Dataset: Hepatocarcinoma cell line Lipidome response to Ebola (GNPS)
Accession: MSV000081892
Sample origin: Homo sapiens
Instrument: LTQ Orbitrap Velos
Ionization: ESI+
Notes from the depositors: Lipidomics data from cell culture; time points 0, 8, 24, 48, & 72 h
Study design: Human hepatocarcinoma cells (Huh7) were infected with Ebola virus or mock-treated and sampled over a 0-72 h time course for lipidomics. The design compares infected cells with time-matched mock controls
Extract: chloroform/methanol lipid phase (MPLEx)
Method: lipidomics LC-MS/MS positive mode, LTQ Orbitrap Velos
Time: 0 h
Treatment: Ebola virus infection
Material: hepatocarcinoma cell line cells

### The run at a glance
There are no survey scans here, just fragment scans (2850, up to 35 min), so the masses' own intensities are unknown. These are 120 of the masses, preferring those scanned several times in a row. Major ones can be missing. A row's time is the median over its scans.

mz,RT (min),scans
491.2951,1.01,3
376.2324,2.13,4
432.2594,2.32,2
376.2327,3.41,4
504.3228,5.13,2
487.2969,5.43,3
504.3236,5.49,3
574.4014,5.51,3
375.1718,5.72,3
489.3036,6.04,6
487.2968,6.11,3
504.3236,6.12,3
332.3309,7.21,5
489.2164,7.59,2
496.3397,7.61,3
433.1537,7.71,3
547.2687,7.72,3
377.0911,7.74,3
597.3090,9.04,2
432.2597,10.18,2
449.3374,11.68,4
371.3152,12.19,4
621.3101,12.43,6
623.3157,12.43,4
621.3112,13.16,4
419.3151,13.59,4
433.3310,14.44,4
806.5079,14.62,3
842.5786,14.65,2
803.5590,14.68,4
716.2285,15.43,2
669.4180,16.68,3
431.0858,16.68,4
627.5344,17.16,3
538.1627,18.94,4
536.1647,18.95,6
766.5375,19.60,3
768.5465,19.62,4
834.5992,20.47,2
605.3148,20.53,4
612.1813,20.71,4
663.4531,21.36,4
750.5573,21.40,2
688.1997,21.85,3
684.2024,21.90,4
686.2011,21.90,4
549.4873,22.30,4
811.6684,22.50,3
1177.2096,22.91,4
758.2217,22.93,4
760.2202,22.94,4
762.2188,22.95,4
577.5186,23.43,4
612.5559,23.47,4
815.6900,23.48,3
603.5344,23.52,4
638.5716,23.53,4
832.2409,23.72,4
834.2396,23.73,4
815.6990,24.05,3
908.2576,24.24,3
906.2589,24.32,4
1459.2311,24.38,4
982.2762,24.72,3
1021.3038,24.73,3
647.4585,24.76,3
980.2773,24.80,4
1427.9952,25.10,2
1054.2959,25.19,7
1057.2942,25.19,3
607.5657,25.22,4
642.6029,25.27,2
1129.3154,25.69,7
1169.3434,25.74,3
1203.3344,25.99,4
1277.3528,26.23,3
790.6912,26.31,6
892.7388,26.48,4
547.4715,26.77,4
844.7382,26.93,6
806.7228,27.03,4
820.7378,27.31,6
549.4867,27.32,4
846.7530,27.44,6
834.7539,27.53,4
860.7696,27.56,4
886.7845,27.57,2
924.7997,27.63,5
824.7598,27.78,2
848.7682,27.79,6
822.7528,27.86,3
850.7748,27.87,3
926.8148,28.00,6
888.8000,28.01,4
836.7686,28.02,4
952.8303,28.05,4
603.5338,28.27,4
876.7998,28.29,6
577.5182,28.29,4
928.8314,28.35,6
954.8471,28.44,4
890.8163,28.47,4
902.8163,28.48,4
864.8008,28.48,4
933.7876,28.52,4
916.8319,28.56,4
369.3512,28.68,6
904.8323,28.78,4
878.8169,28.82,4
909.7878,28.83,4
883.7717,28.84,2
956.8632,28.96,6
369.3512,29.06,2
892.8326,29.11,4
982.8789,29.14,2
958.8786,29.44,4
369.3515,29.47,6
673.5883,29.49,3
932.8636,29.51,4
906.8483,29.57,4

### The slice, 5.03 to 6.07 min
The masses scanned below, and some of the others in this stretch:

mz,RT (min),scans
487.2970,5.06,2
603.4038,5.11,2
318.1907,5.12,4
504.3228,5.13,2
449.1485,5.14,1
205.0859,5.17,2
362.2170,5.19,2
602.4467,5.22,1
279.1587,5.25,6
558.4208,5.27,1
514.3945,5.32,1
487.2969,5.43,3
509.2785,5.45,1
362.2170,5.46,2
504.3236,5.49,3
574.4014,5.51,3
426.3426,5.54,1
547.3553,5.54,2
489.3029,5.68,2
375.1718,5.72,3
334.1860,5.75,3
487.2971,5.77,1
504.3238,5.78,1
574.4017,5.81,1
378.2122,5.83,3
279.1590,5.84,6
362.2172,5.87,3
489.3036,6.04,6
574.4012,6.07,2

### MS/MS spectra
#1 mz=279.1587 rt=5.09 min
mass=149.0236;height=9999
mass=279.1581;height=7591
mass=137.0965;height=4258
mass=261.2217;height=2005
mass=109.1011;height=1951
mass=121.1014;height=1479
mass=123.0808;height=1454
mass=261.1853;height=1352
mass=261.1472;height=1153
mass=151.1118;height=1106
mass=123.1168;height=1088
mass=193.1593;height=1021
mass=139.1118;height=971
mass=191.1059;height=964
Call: Ion C16H23O4+, likely [M+H]+ of C16H22O4; structure open.
Assigned peaks:
  109.1011 = C8H13+ (loss of C8H10O4)
  121.1014 = C9H13+ (loss of C7H10O4)
  123.0808 = C8H11O+ (loss of C8H12O3)
  123.1168 = C9H15+ (loss of C7H8O4)
  137.0965 = C9H13O+ (loss of C7H10O3)
  139.1118 = C9H15O+ (loss of C7H8O3)
  149.0236 = C8H5O3+ (loss of C8H18O)
  151.1118 = C10H15O+ (loss of C6H8O3)
  191.1059 = C12H15O2+ (loss of C4H8O2)
  193.1593 = C13H21O+ (loss of C3H2O3)
  279.1581 = C16H23O4+ precursor

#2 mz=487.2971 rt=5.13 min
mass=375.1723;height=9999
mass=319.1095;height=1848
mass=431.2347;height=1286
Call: Tentatively CC(C)(C)c1cc2c(c(C(C)(C)C)c1)OP(=O)(O)Oc1c(cc(C(C)(C)C)cc1C(C)(C)C)C2 (C29H43O4P, [M+H]+).
Assigned peaks:
  319.1095 = C17H20O4P+ (loss of C12H24)
  375.1723 = C21H28O4P+ (loss of C8H16)
  431.2347 = C25H36O4P+ (loss of C4H8)
Candidates for C29H43O4P [M+H]+, with the chance of each:
  CC(C)(C)c1cc2c(c(C(C)(C)C)c1)OP(=O)(O)Oc1c(cc(C(C)(C)C)cc1C(C)(C)C)C2: 0.54
  CC(C)(C)c1ccc2c(C(C)(C)C)c1Cc1c(C(C)(C)C)ccc(c1C(C)(C)C)OP(=O)(O)O2: 0.04
  COP1(=O)Oc2c(cc(C(C)(C)C)cc2C(C)(C)C)-c2cc(C(C)(C)C)cc(C(C)(C)C)c2O1: 0.04
  CC(C)(C)c1cc2c(c(C(C)(C)C)c1)Cc1c(cc(C(C)(C)C)cc1C(C)(C)C)OP(=O)(O)O2: 0.04
  not listed: 0.34

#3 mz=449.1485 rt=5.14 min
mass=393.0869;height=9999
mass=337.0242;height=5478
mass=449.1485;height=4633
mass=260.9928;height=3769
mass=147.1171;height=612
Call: Precursor loses C4H8 to 393.0869. Low-mass fragments fit 147.1171 C11H15+. Candidate ion formulas, none certain: C19H31O8P2+ 0.45; C24H27NaO5P+ 0.10. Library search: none.

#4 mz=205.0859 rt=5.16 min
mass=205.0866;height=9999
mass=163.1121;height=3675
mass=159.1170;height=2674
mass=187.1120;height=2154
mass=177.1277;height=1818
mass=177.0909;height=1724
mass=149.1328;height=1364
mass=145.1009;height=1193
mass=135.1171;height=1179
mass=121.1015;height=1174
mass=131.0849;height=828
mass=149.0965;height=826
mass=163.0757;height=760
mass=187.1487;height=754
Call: Ion formula probably C12H13O3+. A better scan would help confirm this.

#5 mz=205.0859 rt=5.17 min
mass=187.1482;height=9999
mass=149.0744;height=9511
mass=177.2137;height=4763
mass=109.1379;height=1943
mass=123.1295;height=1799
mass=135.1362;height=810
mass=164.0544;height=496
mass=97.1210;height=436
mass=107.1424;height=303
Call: Ion formula probably C12H13O3+. A better scan would help confirm this. Some main peaks are unassigned, so the spectrum may be mixed.

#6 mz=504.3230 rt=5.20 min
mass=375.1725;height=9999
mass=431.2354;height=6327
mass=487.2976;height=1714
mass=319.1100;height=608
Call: Elutes with scan 2, and the two masses fit one molecule, C29H43O4P, as [M+H]+ there and [M+NH4]+ here. The ion is then C29H47NO4P+.
Assigned peaks:
  319.1100 = C17H20O4P+ (loss of C12H27N)
  375.1725 = C21H28O4P+ (loss of C8H19N)
  431.2354 = C25H36O4P+ (loss of C4H11N)
  487.2976 = C29H44O4P+ (loss of NH3)
Candidates for C29H43O4P [M+NH4]+, with the chance of each:
  CC(C)(C)c1cc2c(c(C(C)(C)C)c1)OP(=O)(O)Oc1c(cc(C(C)(C)C)cc1C(C)(C)C)C2: 0.47
  not listed: 0.53

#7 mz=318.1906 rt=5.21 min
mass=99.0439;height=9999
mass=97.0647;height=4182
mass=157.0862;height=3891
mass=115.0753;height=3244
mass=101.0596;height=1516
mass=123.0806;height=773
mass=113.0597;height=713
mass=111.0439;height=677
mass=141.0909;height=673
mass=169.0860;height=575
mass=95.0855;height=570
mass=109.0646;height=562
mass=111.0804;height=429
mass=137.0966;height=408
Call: Ion C15H28NO6+, likely [M+NH4]+ of C15H24O6; structure open.
Assigned peaks:
  95.0855 = C7H11+
  97.0647 = C6H9O+
  99.0439 = C5H7O2+
  101.0596 = C5H9O2+
  109.0646 = C7H9O+
  111.0439 = C6H7O2+
  111.0804 = C7H11O+
  113.0597 = C6H9O2+
  115.0753 = C6H11O2+
  123.0806 = C8H11O+ (loss of C7H17NO5)
  137.0966 = C9H13O+ (loss of C6H15NO5)
  141.0909 = C8H13O2+ (loss of C7H15NO4)
  157.0862 = C8H13O3+ (loss of C7H15NO3)
  169.0860 = C9H13O3+ (loss of C6H15NO3)
Candidates for C15H24O6 [M+NH4]+, with the chance of each:
  CC=COC1C(C2COC(C)(C)O2)OC2OC(C)(C)OC21: 0.11
  not listed: 0.89

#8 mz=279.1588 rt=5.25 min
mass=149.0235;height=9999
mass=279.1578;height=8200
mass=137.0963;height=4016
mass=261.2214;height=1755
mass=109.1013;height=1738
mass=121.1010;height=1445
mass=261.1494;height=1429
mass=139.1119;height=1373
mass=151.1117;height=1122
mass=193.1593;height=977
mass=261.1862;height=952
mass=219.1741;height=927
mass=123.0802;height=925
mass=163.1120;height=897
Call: Composition C16H23O4+; not identified further.
Assigned peaks:
  109.1013 = C8H13+ (loss of C8H10O4)
  121.1010 = C9H13+ (loss of C7H10O4)
  123.0802 = C8H11O+ (loss of C8H12O3)
  137.0963 = C9H13O+ (loss of C7H10O3)
  139.1119 = C9H15O+ (loss of C7H8O3)
  149.0235 = C8H5O3+ (loss of C8H18O)
  151.1117 = C10H15O+ (loss of C6H8O3)
  163.1120 = C11H15O+ (loss of C5H8O3)
  193.1593 = C13H21O+ (loss of C3H2O3)
  261.1494 = C16H21O3+ (loss of H2O)
  279.1578 = C16H23O4+ precursor

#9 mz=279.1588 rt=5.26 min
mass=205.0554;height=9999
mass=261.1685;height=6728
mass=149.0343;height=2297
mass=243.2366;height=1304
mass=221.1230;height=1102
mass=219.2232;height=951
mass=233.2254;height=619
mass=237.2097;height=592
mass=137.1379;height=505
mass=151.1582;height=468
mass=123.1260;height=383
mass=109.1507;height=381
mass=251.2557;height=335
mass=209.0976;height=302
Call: Ion formula probably C16H23O4+. Some main peaks are unassigned, so the spectrum may be mixed.

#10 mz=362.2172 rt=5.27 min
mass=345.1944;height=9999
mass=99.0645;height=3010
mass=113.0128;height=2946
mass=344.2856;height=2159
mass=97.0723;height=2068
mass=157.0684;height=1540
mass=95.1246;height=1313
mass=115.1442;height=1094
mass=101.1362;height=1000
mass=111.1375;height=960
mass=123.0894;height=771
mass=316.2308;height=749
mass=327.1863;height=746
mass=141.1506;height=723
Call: Composition C17H32NO7+; not identified further. A better scan would help confirm this.

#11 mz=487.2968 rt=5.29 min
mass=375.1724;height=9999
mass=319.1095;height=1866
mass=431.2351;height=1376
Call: Tentatively CC(C)(C)c1cc2c(c(C(C)(C)C)c1)OP(=O)(O)Oc1c(cc(C(C)(C)C)cc1C(C)(C)C)C2 (C29H43O4P, [M+H]+). Class: Organic phosphoric acids and derivatives.
Assigned peaks:
  319.1095 = C17H20O4P+ (loss of C12H24)
  375.1724 = C21H28O4P+ (loss of C8H16)
  431.2351 = C25H36O4P+ (loss of C4H8)
Candidates for C29H43O4P [M+H]+, with the chance of each:
  CC(C)(C)c1cc2c(c(C(C)(C)C)c1)OP(=O)(O)Oc1c(cc(C(C)(C)C)cc1C(C)(C)C)C2: 0.54
  CC(C)(C)c1ccc2c(C(C)(C)C)c1Cc1c(C(C)(C)C)ccc(c1C(C)(C)C)OP(=O)(O)O2: 0.04
  COP1(=O)Oc2c(cc(C(C)(C)C)cc2C(C)(C)C)-c2cc(C(C)(C)C)cc(C(C)(C)C)c2O1: 0.04
  CC(C)(C)c1cc2c(c(C(C)(C)C)c1)Cc1c(cc(C(C)(C)C)cc1C(C)(C)C)OP(=O)(O)O2: 0.04
  not listed: 0.34

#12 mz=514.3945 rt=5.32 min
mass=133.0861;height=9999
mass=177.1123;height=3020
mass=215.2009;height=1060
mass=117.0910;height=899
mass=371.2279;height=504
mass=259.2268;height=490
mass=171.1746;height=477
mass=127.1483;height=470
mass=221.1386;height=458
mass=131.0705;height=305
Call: Tentatively CCCCCCCCCOCCOCCOCCOCCOCCOCCOCCOCCO (C25H52O9, [M+NH4]+). Class: Organooxygen compounds.
Assigned peaks:
  117.0910 = C6H13O2+
  127.1483 = C9H19+
  133.0861 = C6H13O3+
  171.1746 = C11H23O+
  177.1123 = C8H17O4+
  215.2009 = C13H27O2+
  221.1386 = C10H21O5+
  259.2268 = C15H31O3+
  371.2279 = C16H35O9+ (loss of C9H21N)
Candidates for C25H52O9 [M+NH4]+, with the chance of each:
  CCCCCCCCCOCCOCCOCCOCCOCCOCCOCCOCCO: 0.56
  not listed: 0.44

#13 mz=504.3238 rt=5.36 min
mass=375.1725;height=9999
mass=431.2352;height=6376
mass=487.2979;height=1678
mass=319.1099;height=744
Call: Appears at about the same time as scan 11, and the two masses fit one molecule, C29H43O4P, as [M+H]+ there and [M+NH4]+ here. That would make the ion C29H47NO4P+.
Assigned peaks:
  319.1099 = C17H20O4P+ (loss of C12H27N)
  375.1725 = C21H28O4P+ (loss of C8H19N)
  431.2352 = C25H36O4P+ (loss of C4H11N)
  487.2979 = C29H44O4P+ (loss of NH3)
Candidates for C29H43O4P [M+NH4]+, with the chance of each:
  CC(C)(C)c1cc2c(c(C(C)(C)C)c1)OP(=O)(O)Oc1c(cc(C(C)(C)C)cc1C(C)(C)C)C2: 0.47
  not listed: 0.53

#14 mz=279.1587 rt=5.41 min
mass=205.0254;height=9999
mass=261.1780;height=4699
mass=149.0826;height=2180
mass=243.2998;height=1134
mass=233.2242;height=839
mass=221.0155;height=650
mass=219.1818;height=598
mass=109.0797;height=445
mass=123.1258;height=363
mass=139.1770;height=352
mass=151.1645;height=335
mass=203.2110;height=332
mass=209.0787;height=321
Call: Ion formula probably C16H23O4+. A better scan would help confirm this. Some main peaks are unassigned, so the spectrum may be mixed.

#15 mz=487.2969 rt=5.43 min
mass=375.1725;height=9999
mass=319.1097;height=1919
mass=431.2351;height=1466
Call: Tentatively CC(C)(C)c1cc2c(c(C(C)(C)C)c1)OP(=O)(O)Oc1c(cc(C(C)(C)C)cc1C(C)(C)C)C2 (C29H43O4P, [M+H]+).
Assigned peaks:
  319.1097 = C17H20O4P+ (loss of C12H24)
  375.1725 = C21H28O4P+ (loss of C8H16)
  431.2351 = C25H36O4P+ (loss of C4H8)
Candidates for C29H43O4P [M+H]+, with the chance of each:
  CC(C)(C)c1cc2c(c(C(C)(C)C)c1)OP(=O)(O)Oc1c(cc(C(C)(C)C)cc1C(C)(C)C)C2: 0.54
  CC(C)(C)c1ccc2c(C(C)(C)C)c1Cc1c(C(C)(C)C)ccc(c1C(C)(C)C)OP(=O)(O)O2: 0.04
  COP1(=O)Oc2c(cc(C(C)(C)C)cc2C(C)(C)C)-c2cc(C(C)(C)C)cc(C(C)(C)C)c2O1: 0.04
  CC(C)(C)c1cc2c(c(C(C)(C)C)c1)Cc1c(cc(C(C)(C)C)cc1C(C)(C)C)OP(=O)(O)O2: 0.04
  not listed: 0.34

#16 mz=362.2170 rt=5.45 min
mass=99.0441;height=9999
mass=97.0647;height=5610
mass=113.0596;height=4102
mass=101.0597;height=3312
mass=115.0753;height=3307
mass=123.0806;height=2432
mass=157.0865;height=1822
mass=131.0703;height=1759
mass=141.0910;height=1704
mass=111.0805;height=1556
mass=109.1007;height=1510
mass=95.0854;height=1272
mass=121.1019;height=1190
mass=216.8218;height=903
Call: Ion C17H32NO7+, likely [M+NH4]+ of C17H28O7; structure open.
Assigned peaks:
  95.0854 = C7H11+
  97.0647 = C6H9O+
  99.0441 = C5H7O2+
  101.0597 = C5H9O2+
  109.1007 = C8H13+
  111.0805 = C7H11O+
  113.0596 = C6H9O2+
  115.0753 = C6H11O2+
  121.1019 = C9H13+
  123.0806 = C8H11O+
  131.0703 = C6H11O3+
  141.0910 = C8H13O2+
  157.0865 = C8H13O3+

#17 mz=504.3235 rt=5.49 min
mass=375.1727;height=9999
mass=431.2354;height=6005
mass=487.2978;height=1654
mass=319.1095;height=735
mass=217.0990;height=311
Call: This mass peaks at the same time as that of scan 11, and the two masses fit one molecule, C29H43O4P, as [M+H]+ there and [M+NH4]+ here. The ion is then C29H47NO4P+.
Assigned peaks:
  319.1095 = C17H20O4P+ (loss of C12H27N)
  375.1727 = C21H28O4P+ (loss of C8H19N)
  431.2354 = C25H36O4P+ (loss of C4H11N)
  487.2978 = C29H44O4P+ (loss of NH3)
Candidates for C29H43O4P [M+NH4]+, with the chance of each:
  CC(C)(C)c1cc2c(c(C(C)(C)C)c1)OP(=O)(O)Oc1c(cc(C(C)(C)C)cc1C(C)(C)C)C2: 0.47
  not listed: 0.53

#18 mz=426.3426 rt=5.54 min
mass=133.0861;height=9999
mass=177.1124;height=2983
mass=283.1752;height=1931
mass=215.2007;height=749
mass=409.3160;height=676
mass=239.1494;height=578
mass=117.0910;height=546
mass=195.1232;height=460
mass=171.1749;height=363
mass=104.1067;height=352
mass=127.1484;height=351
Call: Tentatively CCCCCCCCCOCCOCCOCCOCCOCCOCCO (C21H44O7, [M+NH4]+). Class: Organooxygen compounds.
Assigned peaks:
  117.0910 = C6H13O2+
  133.0861 = C6H13O3+
  177.1124 = C8H17O4+
  195.1232 = C8H19O5+
  215.2007 = C13H27O2+
  239.1494 = C10H23O6+ (loss of C11H25NO)
  283.1752 = C12H27O7+ (loss of C9H21N)
  409.3160 = C21H45O7+ (loss of NH3)
Candidates for C21H44O7 [M+NH4]+, with the chance of each:
  CCCCCCCCCOCCOCCOCCOCCOCCOCCO: 0.53
  CC(C)CCCCCCOCCOCCOCCOCCOCCOCCO (in silico): 0.03
  not listed: 0.44

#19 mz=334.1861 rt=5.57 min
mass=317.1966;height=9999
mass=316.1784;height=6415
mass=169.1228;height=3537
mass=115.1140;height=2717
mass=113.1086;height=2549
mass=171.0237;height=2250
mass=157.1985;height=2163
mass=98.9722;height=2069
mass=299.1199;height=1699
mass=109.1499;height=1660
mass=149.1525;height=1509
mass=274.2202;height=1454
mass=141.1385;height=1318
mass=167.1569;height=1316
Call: Low-mass fragments fit 169.1228 C10H17O2+, 141.1385 C8H17N2+. No formula scored well. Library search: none.

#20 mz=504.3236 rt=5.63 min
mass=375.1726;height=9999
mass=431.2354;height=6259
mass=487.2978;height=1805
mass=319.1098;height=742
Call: This mass peaks at the same time as that of scan 11, and together they fit one molecule, C29H43O4P, as [M+H]+ there and [M+NH4]+ here. So this ion is probably C29H47NO4P+.
Assigned peaks:
  319.1098 = C17H20O4P+ (loss of C12H27N)
  375.1726 = C21H28O4P+ (loss of C8H19N)
  431.2354 = C25H36O4P+ (loss of C4H11N)
  487.2978 = C29H44O4P+ (loss of NH3)
Candidates for C29H43O4P [M+NH4]+, with the chance of each:
  CC(C)(C)c1cc2c(c(C(C)(C)C)c1)OP(=O)(O)Oc1c(cc(C(C)(C)C)cc1C(C)(C)C)C2: 0.47
  not listed: 0.53

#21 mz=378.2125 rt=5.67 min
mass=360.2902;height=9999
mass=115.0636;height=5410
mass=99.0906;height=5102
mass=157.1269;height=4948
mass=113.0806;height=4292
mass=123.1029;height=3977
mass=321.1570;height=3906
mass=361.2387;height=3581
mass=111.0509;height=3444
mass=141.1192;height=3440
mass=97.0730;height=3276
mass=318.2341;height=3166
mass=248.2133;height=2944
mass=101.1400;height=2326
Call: No formula scored well. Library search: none.

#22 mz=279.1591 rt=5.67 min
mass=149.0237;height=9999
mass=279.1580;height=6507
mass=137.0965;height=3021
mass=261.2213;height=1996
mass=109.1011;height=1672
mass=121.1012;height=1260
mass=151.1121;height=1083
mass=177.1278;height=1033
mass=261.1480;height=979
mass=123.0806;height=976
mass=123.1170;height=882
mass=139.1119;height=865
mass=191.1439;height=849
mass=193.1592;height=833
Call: Ion C16H23O4+, likely [M+H]+ of C16H22O4; structure open.
Assigned peaks:
  109.1011 = C8H13+ (loss of C8H10O4)
  121.1012 = C9H13+ (loss of C7H10O4)
  123.0806 = C8H11O+ (loss of C8H12O3)
  123.1170 = C9H15+ (loss of C7H8O4)
  137.0965 = C9H13O+ (loss of C7H10O3)
  139.1119 = C9H15O+ (loss of C7H8O3)
  149.0237 = C8H5O3+ (loss of C8H18O)
  151.1121 = C10H15O+ (loss of C6H8O3)
  177.1278 = C12H17O+ (loss of C4H6O3)
  191.1439 = C13H19O+ (loss of C3H4O3)
  193.1592 = C13H21O+ (loss of C3H2O3)
  261.1480 = C16H21O3+ (loss of H2O)
  279.1580 = C16H23O4+ precursor

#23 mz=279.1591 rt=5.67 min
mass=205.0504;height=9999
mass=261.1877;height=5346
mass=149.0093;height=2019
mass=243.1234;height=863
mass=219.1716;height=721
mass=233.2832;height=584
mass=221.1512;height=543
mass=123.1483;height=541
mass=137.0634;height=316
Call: Composition C16H23O4+; not identified further. A better scan would help confirm this. Some main peaks are unassigned, so the spectrum may be mixed.

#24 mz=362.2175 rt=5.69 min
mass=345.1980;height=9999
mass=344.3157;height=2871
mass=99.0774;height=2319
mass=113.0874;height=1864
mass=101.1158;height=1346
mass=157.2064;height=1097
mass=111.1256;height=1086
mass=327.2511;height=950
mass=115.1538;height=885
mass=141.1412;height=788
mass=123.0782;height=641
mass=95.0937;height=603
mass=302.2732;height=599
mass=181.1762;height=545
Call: Ion formula probably C17H32NO7+. A better scan would help confirm this. Some main peaks are unassigned, so the spectrum may be mixed.

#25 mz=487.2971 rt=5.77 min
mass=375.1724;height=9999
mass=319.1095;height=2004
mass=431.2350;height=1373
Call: Tentatively CC(C)(C)c1cc2c(c(C(C)(C)C)c1)OP(=O)(O)Oc1c(cc(C(C)(C)C)cc1C(C)(C)C)C2 (C29H43O4P, [M+H]+).
Assigned peaks:
  319.1095 = C17H20O4P+ (loss of C12H24)
  375.1724 = C21H28O4P+ (loss of C8H16)
  431.2350 = C25H36O4P+ (loss of C4H8)
Candidates for C29H43O4P [M+H]+, with the chance of each:
  CC(C)(C)c1cc2c(c(C(C)(C)C)c1)OP(=O)(O)Oc1c(cc(C(C)(C)C)cc1C(C)(C)C)C2: 0.54
  CC(C)(C)c1ccc2c(C(C)(C)C)c1Cc1c(C(C)(C)C)ccc(c1C(C)(C)C)OP(=O)(O)O2: 0.04
  COP1(=O)Oc2c(cc(C(C)(C)C)cc2C(C)(C)C)-c2cc(C(C)(C)C)cc(C(C)(C)C)c2O1: 0.04
  CC(C)(C)c1cc2c(c(C(C)(C)C)c1)Cc1c(cc(C(C)(C)C)cc1C(C)(C)C)OP(=O)(O)O2: 0.04
  not listed: 0.34

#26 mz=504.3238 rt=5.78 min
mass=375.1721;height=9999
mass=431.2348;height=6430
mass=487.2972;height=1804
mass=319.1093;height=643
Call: Appears at about the same time as scan 25, and the two masses fit one molecule, C29H43O4P, as [M+H]+ there and [M+NH4]+ here. The ion is then C29H47NO4P+.
Assigned peaks:
  319.1093 = C17H20O4P+ (loss of C12H27N)
  375.1721 = C21H28O4P+ (loss of C8H19N)
  431.2348 = C25H36O4P+ (loss of C4H11N)
  487.2972 = C29H44O4P+ (loss of NH3)
Candidates for C29H43O4P [M+NH4]+, with the chance of each:
  CC(C)(C)c1cc2c(c(C(C)(C)C)c1)OP(=O)(O)Oc1c(cc(C(C)(C)C)cc1C(C)(C)C)C2: 0.47
  not listed: 0.53

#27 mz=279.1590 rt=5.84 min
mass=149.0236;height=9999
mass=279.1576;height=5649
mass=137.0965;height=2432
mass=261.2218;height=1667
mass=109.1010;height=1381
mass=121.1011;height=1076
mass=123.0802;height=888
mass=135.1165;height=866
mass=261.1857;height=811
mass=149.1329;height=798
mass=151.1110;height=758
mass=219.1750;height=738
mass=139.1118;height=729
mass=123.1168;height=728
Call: Ion C16H23O4+, likely [M+H]+ of C16H22O4; structure open. Class: Benzene and substituted derivatives.
Assigned peaks:
  109.1010 = C8H13+ (loss of C8H10O4)
  121.1011 = C9H13+ (loss of C7H10O4)
  123.0802 = C8H11O+ (loss of C8H12O3)
  123.1168 = C9H15+ (loss of C7H8O4)
  135.1165 = C10H15+ (loss of C6H8O4)
  137.0965 = C9H13O+ (loss of C7H10O3)
  139.1118 = C9H15O+ (loss of C7H8O3)
  149.0236 = C8H5O3+ (loss of C8H18O)
  149.1329 = C11H17+ (loss of C5H6O4)
  151.1110 = C10H15O+ (loss of C6H8O3)
  279.1576 = C16H23O4+ precursor

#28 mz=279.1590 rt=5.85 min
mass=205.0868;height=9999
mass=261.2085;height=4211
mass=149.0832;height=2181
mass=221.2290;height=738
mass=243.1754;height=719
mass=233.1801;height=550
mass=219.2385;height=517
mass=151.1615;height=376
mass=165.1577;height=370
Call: Ion formula probably C16H23O4+.
Assigned peaks:
  205.0868 = C12H13O3+ (loss of C4H10O)

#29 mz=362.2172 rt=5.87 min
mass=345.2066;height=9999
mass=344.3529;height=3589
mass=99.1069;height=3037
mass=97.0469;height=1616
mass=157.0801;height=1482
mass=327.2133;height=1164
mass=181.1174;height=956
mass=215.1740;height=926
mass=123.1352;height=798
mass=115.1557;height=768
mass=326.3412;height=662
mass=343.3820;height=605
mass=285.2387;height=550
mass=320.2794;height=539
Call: Composition C17H32NO7+; not identified further. A better scan would help confirm this. Some main peaks are unassigned, so the spectrum may be mixed.

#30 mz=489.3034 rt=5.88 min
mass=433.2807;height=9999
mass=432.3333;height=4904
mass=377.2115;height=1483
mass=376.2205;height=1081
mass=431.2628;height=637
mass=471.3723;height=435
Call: Ion formula probably C29H44O4P+. What was isolated is the M+2 isotope of that ion.

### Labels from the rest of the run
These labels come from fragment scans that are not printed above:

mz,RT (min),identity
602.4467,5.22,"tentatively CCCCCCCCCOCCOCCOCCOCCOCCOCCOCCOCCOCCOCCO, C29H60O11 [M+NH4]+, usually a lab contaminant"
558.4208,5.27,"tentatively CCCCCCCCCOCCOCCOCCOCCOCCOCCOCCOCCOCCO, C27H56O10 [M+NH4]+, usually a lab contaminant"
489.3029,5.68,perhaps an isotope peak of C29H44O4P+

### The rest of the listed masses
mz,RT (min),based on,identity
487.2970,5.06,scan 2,"tentatively CC(C)(C)c1cc2c(c(C(C)(C)C)c1)OP(=O)(O)Oc1c(cc(C(C)(C)C)cc1C(C)(C)C)C2, C29H43O4P [M+H]+, usually a lab contaminant"
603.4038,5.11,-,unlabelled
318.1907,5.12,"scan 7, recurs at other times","probably C15H24O6 [M+NH4]+ (perhaps background, or a peak's tail)"
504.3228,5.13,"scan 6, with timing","probably [M+NH4]+ of the molecule that gives 487.2970 (C29H43O4P), usually a lab contaminant"
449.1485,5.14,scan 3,unlabelled
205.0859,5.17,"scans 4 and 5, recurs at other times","tentatively C12H13O3+ (perhaps background, or a peak's tail)"
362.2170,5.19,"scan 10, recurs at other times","probably C17H32NO7+ (perhaps background, or a peak's tail)"
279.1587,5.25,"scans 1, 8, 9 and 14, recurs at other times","probably C16H22O4 [M+H]+ (perhaps background, or a peak's tail)"
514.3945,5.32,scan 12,"tentatively CCCCCCCCCOCCOCCOCCOCCOCCOCCOCCOCCO, C25H52O9 [M+NH4]+, usually a lab contaminant"
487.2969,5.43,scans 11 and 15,"tentatively CC(C)(C)c1cc2c(c(C(C)(C)C)c1)OP(=O)(O)Oc1c(cc(C(C)(C)C)cc1C(C)(C)C)C2, C29H43O4P [M+H]+, usually a lab contaminant"
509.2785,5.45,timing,"probably [M+Na]+ of the molecule that gives 487.2969 (C29H43O4P), usually a lab contaminant"
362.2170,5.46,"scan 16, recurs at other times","probably C17H28O7 [M+NH4]+ (perhaps background, or a peak's tail)"
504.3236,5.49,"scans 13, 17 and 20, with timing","probably [M+NH4]+ of the molecule that gives 487.2969 (C29H43O4P), usually a lab contaminant"
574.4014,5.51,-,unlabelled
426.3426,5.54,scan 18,"tentatively CCCCCCCCCOCCOCCOCCOCCOCCOCCO, C21H44O7 [M+NH4]+, usually a lab contaminant"
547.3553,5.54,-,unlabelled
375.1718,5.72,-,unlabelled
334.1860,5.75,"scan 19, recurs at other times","unlabelled (perhaps background, or a peak's tail)"
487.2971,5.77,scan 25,"tentatively CC(C)(C)c1cc2c(c(C(C)(C)C)c1)OP(=O)(O)Oc1c(cc(C(C)(C)C)cc1C(C)(C)C)C2, C29H43O4P [M+H]+, usually a lab contaminant"
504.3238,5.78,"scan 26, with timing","probably [M+NH4]+ of the molecule that gives 487.2971 (C29H43O4P), usually a lab contaminant"
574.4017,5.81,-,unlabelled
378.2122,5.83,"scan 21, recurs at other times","unlabelled (perhaps background, or a peak's tail)"
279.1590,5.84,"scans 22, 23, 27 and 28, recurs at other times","probably C16H22O4 [M+H]+ (perhaps background, or a peak's tail)"
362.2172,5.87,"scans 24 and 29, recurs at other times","tentatively C17H32NO7+ (the spectrum may be mixed) (perhaps background, or a peak's tail)"
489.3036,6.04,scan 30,perhaps an isotope peak of C29H44O4P+
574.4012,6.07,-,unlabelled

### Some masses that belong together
- At 5.06 min, 2 masses probably come from one molecule, tentatively CC(C)(C)c1cc2c(c(C(C)(C)C)c1)OP(=O)(O)Oc1c(cc(C(C)(C)C)cc1C(C)(C)C)C2 (C29H43O4P), usually a lab contaminant: 487.2970 [M+H]+ and 504.3228 [M+NH4]+.
- At 5.43 min, 3 masses probably come from one molecule, tentatively CC(C)(C)c1cc2c(c(C(C)(C)C)c1)OP(=O)(O)Oc1c(cc(C(C)(C)C)cc1C(C)(C)C)C2 (C29H43O4P), usually a lab contaminant: 487.2969 [M+H]+, 509.2785 [M+Na]+ and 504.3236 [M+NH4]+.
- At 5.77 min, 2 masses probably come from one molecule, tentatively CC(C)(C)c1cc2c(c(C(C)(C)C)c1)OP(=O)(O)Oc1c(cc(C(C)(C)C)cc1C(C)(C)C)C2 (C29H43O4P), usually a lab contaminant: 487.2971 [M+H]+ and 504.3238 [M+NH4]+.